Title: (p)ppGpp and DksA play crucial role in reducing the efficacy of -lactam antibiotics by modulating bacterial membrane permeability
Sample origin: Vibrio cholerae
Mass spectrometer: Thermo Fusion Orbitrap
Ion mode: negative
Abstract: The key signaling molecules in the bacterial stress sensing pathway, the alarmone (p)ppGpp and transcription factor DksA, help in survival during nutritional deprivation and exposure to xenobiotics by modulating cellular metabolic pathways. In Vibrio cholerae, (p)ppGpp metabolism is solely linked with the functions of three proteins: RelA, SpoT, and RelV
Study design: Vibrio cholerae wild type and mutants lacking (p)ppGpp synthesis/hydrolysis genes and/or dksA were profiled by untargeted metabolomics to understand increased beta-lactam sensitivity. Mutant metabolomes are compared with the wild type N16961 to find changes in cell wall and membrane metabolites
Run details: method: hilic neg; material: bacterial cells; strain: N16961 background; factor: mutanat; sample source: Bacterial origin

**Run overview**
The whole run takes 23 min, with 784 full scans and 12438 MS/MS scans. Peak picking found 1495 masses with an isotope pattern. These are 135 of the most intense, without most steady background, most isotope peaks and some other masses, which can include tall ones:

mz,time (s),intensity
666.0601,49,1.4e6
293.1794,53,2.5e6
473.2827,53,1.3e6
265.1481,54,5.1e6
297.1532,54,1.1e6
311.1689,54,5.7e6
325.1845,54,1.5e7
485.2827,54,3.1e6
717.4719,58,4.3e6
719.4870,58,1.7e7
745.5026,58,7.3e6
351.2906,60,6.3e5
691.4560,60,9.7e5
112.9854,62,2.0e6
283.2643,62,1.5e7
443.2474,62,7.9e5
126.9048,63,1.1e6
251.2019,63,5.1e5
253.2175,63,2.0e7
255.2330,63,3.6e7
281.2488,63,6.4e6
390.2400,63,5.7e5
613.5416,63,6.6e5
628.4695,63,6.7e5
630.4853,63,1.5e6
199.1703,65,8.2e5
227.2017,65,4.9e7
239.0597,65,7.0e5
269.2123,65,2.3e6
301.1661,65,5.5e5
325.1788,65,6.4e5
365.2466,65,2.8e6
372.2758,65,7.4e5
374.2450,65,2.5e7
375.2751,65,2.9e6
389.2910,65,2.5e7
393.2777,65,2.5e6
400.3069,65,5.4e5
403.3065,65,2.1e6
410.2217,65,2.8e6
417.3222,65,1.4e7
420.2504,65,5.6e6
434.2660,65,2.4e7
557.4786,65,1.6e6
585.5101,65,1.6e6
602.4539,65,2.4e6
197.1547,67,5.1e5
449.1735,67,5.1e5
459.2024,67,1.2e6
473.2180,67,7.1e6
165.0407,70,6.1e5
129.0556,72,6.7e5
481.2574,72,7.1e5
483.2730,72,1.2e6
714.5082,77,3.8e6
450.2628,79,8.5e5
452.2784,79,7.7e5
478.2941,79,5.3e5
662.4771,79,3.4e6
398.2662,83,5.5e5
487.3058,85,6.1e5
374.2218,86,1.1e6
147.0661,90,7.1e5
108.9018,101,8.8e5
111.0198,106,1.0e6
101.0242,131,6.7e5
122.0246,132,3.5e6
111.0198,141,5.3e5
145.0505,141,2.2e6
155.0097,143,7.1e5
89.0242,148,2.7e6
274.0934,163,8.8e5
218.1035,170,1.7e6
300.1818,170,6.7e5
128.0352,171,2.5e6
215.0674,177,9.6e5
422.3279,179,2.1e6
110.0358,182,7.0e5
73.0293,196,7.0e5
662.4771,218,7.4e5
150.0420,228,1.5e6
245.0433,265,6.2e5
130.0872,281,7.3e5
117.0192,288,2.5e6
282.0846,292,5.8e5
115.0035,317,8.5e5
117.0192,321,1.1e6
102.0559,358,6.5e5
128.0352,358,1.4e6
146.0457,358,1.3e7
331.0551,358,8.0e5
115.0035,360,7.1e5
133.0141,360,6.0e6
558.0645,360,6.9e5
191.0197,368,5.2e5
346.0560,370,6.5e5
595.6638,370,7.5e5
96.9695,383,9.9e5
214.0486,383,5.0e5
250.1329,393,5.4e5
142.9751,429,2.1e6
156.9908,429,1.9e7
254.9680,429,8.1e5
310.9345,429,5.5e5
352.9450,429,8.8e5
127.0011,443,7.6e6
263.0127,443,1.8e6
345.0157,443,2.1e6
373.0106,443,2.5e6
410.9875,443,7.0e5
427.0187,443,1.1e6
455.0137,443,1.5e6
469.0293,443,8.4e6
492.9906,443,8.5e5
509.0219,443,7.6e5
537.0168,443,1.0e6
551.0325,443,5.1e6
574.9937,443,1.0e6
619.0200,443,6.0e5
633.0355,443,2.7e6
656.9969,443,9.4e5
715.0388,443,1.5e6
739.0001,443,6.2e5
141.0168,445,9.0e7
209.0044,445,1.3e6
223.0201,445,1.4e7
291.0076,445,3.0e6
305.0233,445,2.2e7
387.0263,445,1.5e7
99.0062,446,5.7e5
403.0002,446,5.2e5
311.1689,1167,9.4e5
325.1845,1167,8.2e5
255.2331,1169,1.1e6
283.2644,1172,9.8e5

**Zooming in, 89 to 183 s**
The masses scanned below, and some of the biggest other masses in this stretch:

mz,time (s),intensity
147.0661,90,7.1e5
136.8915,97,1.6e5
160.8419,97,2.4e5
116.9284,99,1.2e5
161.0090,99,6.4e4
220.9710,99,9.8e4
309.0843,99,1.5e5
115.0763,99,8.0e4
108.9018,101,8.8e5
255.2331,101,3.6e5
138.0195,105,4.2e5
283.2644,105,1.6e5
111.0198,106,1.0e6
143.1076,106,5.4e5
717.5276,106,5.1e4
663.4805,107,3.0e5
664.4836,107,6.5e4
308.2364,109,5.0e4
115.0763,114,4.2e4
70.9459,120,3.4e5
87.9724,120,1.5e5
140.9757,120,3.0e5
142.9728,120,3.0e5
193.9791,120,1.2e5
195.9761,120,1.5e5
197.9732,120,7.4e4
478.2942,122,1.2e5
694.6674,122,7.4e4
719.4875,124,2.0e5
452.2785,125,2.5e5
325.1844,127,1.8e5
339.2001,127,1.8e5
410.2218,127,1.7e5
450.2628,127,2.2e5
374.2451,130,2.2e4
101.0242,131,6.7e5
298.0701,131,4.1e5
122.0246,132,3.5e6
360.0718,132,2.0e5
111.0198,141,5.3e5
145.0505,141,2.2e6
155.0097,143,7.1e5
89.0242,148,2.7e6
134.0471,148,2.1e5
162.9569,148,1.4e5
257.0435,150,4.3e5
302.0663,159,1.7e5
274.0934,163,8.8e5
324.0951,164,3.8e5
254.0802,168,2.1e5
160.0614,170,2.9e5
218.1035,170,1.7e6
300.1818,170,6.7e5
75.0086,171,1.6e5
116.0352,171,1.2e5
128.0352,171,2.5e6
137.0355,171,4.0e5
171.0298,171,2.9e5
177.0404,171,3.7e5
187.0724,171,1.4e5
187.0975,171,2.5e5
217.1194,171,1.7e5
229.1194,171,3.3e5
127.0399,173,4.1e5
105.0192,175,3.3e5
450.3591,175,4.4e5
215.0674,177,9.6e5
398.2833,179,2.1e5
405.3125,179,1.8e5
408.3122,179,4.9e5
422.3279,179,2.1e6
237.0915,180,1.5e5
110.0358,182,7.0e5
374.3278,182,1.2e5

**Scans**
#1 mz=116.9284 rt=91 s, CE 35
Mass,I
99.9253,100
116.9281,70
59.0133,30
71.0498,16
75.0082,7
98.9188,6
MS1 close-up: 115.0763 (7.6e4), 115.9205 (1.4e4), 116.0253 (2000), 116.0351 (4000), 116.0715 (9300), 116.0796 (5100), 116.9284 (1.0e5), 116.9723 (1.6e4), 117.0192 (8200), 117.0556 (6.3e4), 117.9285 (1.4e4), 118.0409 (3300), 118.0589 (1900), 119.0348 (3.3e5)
No annotation.

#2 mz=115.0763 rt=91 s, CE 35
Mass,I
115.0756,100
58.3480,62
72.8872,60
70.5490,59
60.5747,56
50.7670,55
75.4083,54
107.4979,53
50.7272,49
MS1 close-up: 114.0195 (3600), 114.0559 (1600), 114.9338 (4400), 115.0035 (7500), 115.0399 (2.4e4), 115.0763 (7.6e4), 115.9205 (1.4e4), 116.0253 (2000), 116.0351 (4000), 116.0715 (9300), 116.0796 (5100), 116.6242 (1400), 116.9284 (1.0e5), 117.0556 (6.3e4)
Best ion formula, uncertain: C6H11O2-. A better scan would help confirm this. Some main peaks are unassigned, so the spectrum may be mixed.

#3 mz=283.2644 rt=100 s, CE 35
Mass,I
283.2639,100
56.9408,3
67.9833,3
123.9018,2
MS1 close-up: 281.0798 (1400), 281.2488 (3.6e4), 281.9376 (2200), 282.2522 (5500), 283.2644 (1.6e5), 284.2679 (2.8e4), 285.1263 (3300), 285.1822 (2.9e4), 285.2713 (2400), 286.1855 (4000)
Best ion formula, uncertain: C18H35O2-.

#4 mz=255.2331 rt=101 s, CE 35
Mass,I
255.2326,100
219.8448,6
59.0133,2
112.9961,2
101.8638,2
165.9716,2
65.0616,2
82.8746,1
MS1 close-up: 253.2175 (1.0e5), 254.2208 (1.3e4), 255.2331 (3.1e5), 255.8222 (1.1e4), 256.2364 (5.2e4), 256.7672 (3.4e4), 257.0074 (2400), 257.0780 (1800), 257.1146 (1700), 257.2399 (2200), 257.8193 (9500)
Best ion formula, uncertain: C16H31O2-. May be an in-source fragment.

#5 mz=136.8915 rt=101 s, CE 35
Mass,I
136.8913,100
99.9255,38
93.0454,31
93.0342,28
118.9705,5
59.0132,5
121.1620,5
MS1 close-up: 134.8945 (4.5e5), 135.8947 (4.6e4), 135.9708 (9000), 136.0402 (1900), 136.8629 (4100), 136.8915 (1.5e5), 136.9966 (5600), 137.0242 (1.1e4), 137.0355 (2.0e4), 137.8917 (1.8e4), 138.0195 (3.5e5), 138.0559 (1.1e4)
Likely inorganic or metal-containing ion. A better scan would help confirm this.

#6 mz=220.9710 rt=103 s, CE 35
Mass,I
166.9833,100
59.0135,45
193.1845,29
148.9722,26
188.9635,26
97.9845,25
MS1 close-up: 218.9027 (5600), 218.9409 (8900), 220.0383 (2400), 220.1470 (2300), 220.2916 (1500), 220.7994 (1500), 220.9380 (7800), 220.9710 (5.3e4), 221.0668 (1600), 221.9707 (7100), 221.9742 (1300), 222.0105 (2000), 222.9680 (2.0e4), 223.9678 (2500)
Likely inorganic or metal-containing ion. A better scan would help confirm this.

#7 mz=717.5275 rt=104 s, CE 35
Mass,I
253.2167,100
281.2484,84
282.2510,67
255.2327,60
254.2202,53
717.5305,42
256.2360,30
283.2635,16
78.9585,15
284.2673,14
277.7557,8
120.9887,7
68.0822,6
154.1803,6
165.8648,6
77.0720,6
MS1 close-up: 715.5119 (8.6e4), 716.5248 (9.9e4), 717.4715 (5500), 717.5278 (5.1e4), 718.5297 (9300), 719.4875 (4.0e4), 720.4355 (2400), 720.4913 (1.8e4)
Tentatively the lipid PE 34:1 (C39H76NO8P, [M-H]-). The selected precursor is its M+1 isotope peak.

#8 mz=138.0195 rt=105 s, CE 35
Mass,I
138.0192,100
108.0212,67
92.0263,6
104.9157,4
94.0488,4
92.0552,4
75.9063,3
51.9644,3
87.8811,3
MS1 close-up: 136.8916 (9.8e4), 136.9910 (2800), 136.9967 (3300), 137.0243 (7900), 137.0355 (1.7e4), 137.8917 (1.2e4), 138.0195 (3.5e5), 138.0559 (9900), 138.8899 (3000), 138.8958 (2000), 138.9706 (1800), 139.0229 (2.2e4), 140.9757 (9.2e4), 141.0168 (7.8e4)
The ion is C6H4NO3-. A better scan would help confirm this.

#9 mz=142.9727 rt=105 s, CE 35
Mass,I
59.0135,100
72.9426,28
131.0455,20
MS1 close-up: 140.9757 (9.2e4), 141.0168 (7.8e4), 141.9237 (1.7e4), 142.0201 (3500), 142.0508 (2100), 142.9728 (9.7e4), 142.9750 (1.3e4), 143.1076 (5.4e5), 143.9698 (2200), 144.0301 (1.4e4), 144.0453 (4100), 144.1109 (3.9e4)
Likely inorganic or metal-containing ion. A better scan would help confirm this. The spectrum may be mixed.

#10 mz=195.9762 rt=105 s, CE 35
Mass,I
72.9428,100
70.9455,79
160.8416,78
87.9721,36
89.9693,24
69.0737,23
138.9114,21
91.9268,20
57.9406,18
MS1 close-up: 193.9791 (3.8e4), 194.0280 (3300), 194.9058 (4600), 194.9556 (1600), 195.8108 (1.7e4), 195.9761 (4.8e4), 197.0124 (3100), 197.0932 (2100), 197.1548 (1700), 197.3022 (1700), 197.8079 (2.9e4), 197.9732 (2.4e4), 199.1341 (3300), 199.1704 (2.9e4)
Likely inorganic or metal-containing ion.

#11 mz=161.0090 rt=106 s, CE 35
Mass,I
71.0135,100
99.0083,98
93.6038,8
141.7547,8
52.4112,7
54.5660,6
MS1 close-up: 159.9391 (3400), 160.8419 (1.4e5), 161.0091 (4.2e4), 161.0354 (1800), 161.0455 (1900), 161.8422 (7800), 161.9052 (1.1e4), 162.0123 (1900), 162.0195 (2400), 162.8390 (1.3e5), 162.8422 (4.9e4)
The ion is C5H5O6-. The spectrum may be mixed.
Assigned peaks:
99.0083: C4H3O3- loss of CH2O3
71.0135: C3H3O2- loss of C2H2O4

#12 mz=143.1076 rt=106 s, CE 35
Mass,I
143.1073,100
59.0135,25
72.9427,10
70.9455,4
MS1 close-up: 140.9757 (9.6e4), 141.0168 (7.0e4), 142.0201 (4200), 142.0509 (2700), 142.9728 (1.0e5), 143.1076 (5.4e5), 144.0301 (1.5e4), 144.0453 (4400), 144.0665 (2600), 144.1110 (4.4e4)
C8H15O2-; most likely C8H16O2 as [M-H]-. No structure assigned.
Ranked candidates for C8H16O2 [M-H]-:
Hexyl acetate, CCCCCCOC(C)=O (25%)
not listed (75%)
Assigned peaks:
143.1073: C8H15O2- (precursor)
59.0135: C2H3O2- loss of C6H12

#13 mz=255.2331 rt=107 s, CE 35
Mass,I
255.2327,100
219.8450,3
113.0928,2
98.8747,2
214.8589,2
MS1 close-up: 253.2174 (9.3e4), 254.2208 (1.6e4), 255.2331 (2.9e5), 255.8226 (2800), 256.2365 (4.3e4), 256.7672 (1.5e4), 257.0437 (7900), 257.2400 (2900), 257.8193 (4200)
Best ion formula, uncertain: C16H31O2-. May be an in-source fragment.

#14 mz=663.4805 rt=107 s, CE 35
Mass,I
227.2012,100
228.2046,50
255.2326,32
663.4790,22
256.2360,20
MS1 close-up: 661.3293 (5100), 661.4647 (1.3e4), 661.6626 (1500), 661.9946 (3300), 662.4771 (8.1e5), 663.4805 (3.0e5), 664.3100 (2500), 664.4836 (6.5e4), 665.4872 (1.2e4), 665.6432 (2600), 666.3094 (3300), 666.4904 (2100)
[M-H]- of PE 30:0, C35H70NO8P. The selected precursor is its M+1 isotope peak.

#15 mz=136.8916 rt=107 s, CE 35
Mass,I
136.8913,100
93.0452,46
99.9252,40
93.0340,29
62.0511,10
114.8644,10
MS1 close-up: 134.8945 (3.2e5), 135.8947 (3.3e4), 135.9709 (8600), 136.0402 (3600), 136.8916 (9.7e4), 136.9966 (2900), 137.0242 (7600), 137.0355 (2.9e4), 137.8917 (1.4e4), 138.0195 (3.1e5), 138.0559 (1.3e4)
No annotation.

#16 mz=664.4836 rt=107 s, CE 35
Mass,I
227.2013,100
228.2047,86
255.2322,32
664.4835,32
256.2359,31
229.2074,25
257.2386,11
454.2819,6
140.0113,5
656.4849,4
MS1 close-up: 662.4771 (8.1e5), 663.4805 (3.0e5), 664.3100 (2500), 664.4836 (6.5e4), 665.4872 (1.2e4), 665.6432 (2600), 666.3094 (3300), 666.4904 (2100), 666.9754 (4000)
Best ion formula, uncertain: C35H69NO8P-. The selected precursor is its M+2 isotope peak.

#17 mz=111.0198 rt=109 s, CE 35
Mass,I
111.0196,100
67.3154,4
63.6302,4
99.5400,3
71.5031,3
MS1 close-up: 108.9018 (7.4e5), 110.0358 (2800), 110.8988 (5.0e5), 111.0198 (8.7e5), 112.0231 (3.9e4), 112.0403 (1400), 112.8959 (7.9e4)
The ion is C4H3N2O2-. A better scan would help confirm this.

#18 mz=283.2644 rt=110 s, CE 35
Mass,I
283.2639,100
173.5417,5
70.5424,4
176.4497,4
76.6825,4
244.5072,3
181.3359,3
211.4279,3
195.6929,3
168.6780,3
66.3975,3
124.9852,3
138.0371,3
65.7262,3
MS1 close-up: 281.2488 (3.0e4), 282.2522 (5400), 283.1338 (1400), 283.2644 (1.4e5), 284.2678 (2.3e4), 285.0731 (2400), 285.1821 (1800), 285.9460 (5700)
Best ion formula, uncertain: C18H35O2-. A better scan would help confirm this.

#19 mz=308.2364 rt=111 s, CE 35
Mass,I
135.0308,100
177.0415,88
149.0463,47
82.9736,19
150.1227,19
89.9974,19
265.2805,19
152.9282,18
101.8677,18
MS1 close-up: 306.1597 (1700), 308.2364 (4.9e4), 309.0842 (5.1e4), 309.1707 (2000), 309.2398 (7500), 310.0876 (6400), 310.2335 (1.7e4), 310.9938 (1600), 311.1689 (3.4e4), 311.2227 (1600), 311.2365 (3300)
Unknown.

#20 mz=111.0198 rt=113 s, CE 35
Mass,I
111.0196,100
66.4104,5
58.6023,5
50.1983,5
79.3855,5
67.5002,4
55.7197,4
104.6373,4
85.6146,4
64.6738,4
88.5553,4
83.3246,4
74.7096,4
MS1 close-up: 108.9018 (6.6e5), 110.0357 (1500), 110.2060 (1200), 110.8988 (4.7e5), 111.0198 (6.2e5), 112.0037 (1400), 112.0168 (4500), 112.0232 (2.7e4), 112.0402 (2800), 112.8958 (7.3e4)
Best ion formula, uncertain: C4H3N2O2-. A better scan would help confirm this.

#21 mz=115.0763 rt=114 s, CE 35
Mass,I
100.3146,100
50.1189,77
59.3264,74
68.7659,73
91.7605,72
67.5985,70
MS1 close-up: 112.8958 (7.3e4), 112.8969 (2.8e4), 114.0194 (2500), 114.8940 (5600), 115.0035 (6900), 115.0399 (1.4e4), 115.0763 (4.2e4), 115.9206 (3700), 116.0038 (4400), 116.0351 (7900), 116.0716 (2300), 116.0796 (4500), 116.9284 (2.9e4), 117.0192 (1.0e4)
Best ion formula, uncertain: C6H11O2-. A better scan would help confirm this. Some main peaks are unassigned, so the spectrum may be mixed.

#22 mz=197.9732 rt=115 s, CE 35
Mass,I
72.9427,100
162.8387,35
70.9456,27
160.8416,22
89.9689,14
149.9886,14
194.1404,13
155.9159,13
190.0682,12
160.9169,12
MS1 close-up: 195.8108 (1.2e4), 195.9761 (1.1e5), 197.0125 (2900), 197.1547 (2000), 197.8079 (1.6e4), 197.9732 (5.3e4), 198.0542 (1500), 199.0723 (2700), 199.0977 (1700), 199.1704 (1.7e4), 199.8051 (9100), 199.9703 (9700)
Likely inorganic or metal-containing ion.

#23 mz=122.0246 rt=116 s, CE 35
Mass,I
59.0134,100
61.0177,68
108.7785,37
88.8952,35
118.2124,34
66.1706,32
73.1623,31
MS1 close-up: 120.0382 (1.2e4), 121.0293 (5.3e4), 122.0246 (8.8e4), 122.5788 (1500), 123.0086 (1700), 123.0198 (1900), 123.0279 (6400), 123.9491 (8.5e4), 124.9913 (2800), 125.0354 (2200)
The ion is C6H4NO2-. A better scan would help confirm this. Some main peaks are unassigned, so the spectrum may be mixed.

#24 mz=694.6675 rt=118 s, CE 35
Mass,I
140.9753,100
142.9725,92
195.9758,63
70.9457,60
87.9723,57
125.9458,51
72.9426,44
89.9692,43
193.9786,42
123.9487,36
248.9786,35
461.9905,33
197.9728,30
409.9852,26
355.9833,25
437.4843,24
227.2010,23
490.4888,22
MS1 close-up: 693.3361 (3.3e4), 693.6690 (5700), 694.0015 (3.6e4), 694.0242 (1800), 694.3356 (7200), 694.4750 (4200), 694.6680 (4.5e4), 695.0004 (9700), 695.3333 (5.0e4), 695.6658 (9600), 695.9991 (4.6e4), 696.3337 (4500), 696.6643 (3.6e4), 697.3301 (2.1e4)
Likely inorganic or metal-containing ion. The spectrum may be mixed.

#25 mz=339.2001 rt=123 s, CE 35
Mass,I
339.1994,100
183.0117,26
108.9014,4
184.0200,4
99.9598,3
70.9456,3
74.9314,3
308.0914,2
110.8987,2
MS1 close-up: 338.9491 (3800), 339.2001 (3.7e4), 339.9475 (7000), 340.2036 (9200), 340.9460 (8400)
Formula candidates: C19H31O3S-, score 0.51. If right, neutral C19H32O3S, [M-H]-.

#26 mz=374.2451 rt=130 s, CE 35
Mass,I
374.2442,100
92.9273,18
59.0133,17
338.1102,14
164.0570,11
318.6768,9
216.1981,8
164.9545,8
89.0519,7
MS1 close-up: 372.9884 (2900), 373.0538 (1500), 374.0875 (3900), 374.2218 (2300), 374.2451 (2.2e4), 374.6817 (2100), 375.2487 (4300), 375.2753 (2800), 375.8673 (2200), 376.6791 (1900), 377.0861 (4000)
Best ion formula, uncertain: C21H32N3O3-. This ion alone may not settle the call.

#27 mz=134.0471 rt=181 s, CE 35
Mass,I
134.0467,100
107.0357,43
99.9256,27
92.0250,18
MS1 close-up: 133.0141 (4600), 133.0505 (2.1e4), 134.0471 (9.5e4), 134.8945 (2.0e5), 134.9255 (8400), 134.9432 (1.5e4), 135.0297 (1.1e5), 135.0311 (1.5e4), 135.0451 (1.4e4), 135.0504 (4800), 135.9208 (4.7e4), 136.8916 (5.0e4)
Likely Adenine, Nc1nc[nH]c2ncnc1-2 (C5H5N5, [M-H]-).
Ranked candidates for C5H5N5 [M-H]-:
Adenine, Nc1nc[nH]c2ncnc1-2 (74%)
not listed (26%)
Assigned peaks:
134.0467: C5H4N5- (precursor)
107.0357: C4H3N4- loss of HCN
92.0250: C4H2N3- loss of CH2N2

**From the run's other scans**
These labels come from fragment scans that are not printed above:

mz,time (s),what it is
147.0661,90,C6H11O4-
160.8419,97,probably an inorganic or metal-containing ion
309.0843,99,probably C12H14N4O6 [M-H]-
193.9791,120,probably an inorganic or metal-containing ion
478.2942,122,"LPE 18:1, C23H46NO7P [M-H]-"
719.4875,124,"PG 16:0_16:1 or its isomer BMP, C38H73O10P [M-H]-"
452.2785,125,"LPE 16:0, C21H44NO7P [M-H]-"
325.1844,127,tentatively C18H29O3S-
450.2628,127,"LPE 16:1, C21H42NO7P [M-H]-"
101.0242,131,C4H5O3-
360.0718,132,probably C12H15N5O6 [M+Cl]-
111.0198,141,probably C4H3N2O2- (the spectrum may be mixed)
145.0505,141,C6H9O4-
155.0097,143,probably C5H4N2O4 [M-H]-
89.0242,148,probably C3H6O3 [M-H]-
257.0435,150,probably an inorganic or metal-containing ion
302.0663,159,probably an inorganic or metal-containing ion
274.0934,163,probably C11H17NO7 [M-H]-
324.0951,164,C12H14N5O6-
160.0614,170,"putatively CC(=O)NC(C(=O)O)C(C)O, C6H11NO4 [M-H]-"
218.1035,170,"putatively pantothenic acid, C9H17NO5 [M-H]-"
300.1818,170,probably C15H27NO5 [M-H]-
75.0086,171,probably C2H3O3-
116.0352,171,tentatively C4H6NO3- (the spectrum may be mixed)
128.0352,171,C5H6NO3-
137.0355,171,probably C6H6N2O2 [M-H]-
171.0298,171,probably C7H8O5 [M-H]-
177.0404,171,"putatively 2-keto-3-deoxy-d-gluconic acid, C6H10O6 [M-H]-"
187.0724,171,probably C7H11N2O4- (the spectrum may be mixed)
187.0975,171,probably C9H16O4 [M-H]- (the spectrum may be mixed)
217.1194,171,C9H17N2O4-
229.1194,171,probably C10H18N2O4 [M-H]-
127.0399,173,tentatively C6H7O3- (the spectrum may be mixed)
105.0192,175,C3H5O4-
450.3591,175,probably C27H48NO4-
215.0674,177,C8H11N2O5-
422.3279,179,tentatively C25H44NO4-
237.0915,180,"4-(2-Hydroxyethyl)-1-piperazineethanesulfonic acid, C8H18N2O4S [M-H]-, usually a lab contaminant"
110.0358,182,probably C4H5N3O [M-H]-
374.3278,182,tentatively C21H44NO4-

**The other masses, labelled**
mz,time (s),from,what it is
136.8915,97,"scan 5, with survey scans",probably an isotope peak of 134.8945
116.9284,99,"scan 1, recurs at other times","unassigned (perhaps background, or a peak's tail)"
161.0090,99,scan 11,C5H5O6- (the spectrum may be mixed)
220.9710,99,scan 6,probably an inorganic or metal-containing ion
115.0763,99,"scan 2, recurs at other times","tentatively C6H11O2- (the spectrum may be mixed) (perhaps background, or a peak's tail)"
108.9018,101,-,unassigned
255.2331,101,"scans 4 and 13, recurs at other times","tentatively C16H31O2- (perhaps background, or a peak's tail)"
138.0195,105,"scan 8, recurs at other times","probably C6H4NO3- (perhaps background, or a peak's tail)"
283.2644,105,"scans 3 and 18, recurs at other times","tentatively C18H35O2- (perhaps background, or a peak's tail)"
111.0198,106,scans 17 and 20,probably C4H3N2O2-
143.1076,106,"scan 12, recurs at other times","probably C8H16O2 [M-H]- (perhaps background, or a peak's tail)"
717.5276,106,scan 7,perhaps an isotope peak of C39H75NO8P-
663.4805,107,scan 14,perhaps an isotope peak of C35H69NO8P-
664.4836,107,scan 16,perhaps an isotope peak of C35H69NO8P-
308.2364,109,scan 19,unassigned
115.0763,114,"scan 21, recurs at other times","tentatively C6H11O2- (the spectrum may be mixed) (perhaps background, or a peak's tail)"
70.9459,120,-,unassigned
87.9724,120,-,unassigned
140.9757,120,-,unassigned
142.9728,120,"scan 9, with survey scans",probably an isotope peak of 140.9757
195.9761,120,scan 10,probably an inorganic or metal-containing ion
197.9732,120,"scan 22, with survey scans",probably an isotope peak of 195.9761
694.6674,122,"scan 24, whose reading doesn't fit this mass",unassigned
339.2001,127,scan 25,unassigned
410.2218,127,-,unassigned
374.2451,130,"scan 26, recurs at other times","tentatively C21H32N3O3- (perhaps background, or a peak's tail)"
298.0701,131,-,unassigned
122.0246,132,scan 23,probably C6H4NO2- (the spectrum may be mixed)
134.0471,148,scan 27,"likely Adenine, C5H5N5 [M-H]-"
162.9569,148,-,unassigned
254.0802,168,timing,probably [M+Cl]- of the molecule that gives 218.1035 (putatively pantothenic acid)
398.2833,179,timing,probably [M+Cl]- of the molecule that gives 422.3279 (tentatively C23H41NO2)
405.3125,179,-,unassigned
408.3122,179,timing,probably [M+HCOO]- of the molecule that gives 422.3279 (tentatively C23H41NO2)

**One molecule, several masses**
- At 170 s, 2 masses probably come from one molecule, putatively pantothenic acid (C9H17NO5): 218.1035 [M-H]- and 254.0802 [M+Cl]-.
- At 179 s, 3 masses probably come from one molecule, C23H41NO2: 422.3279 [M+CH3COO]-, 408.3122 [M+HCOO]- and 398.2833 [M+Cl]-.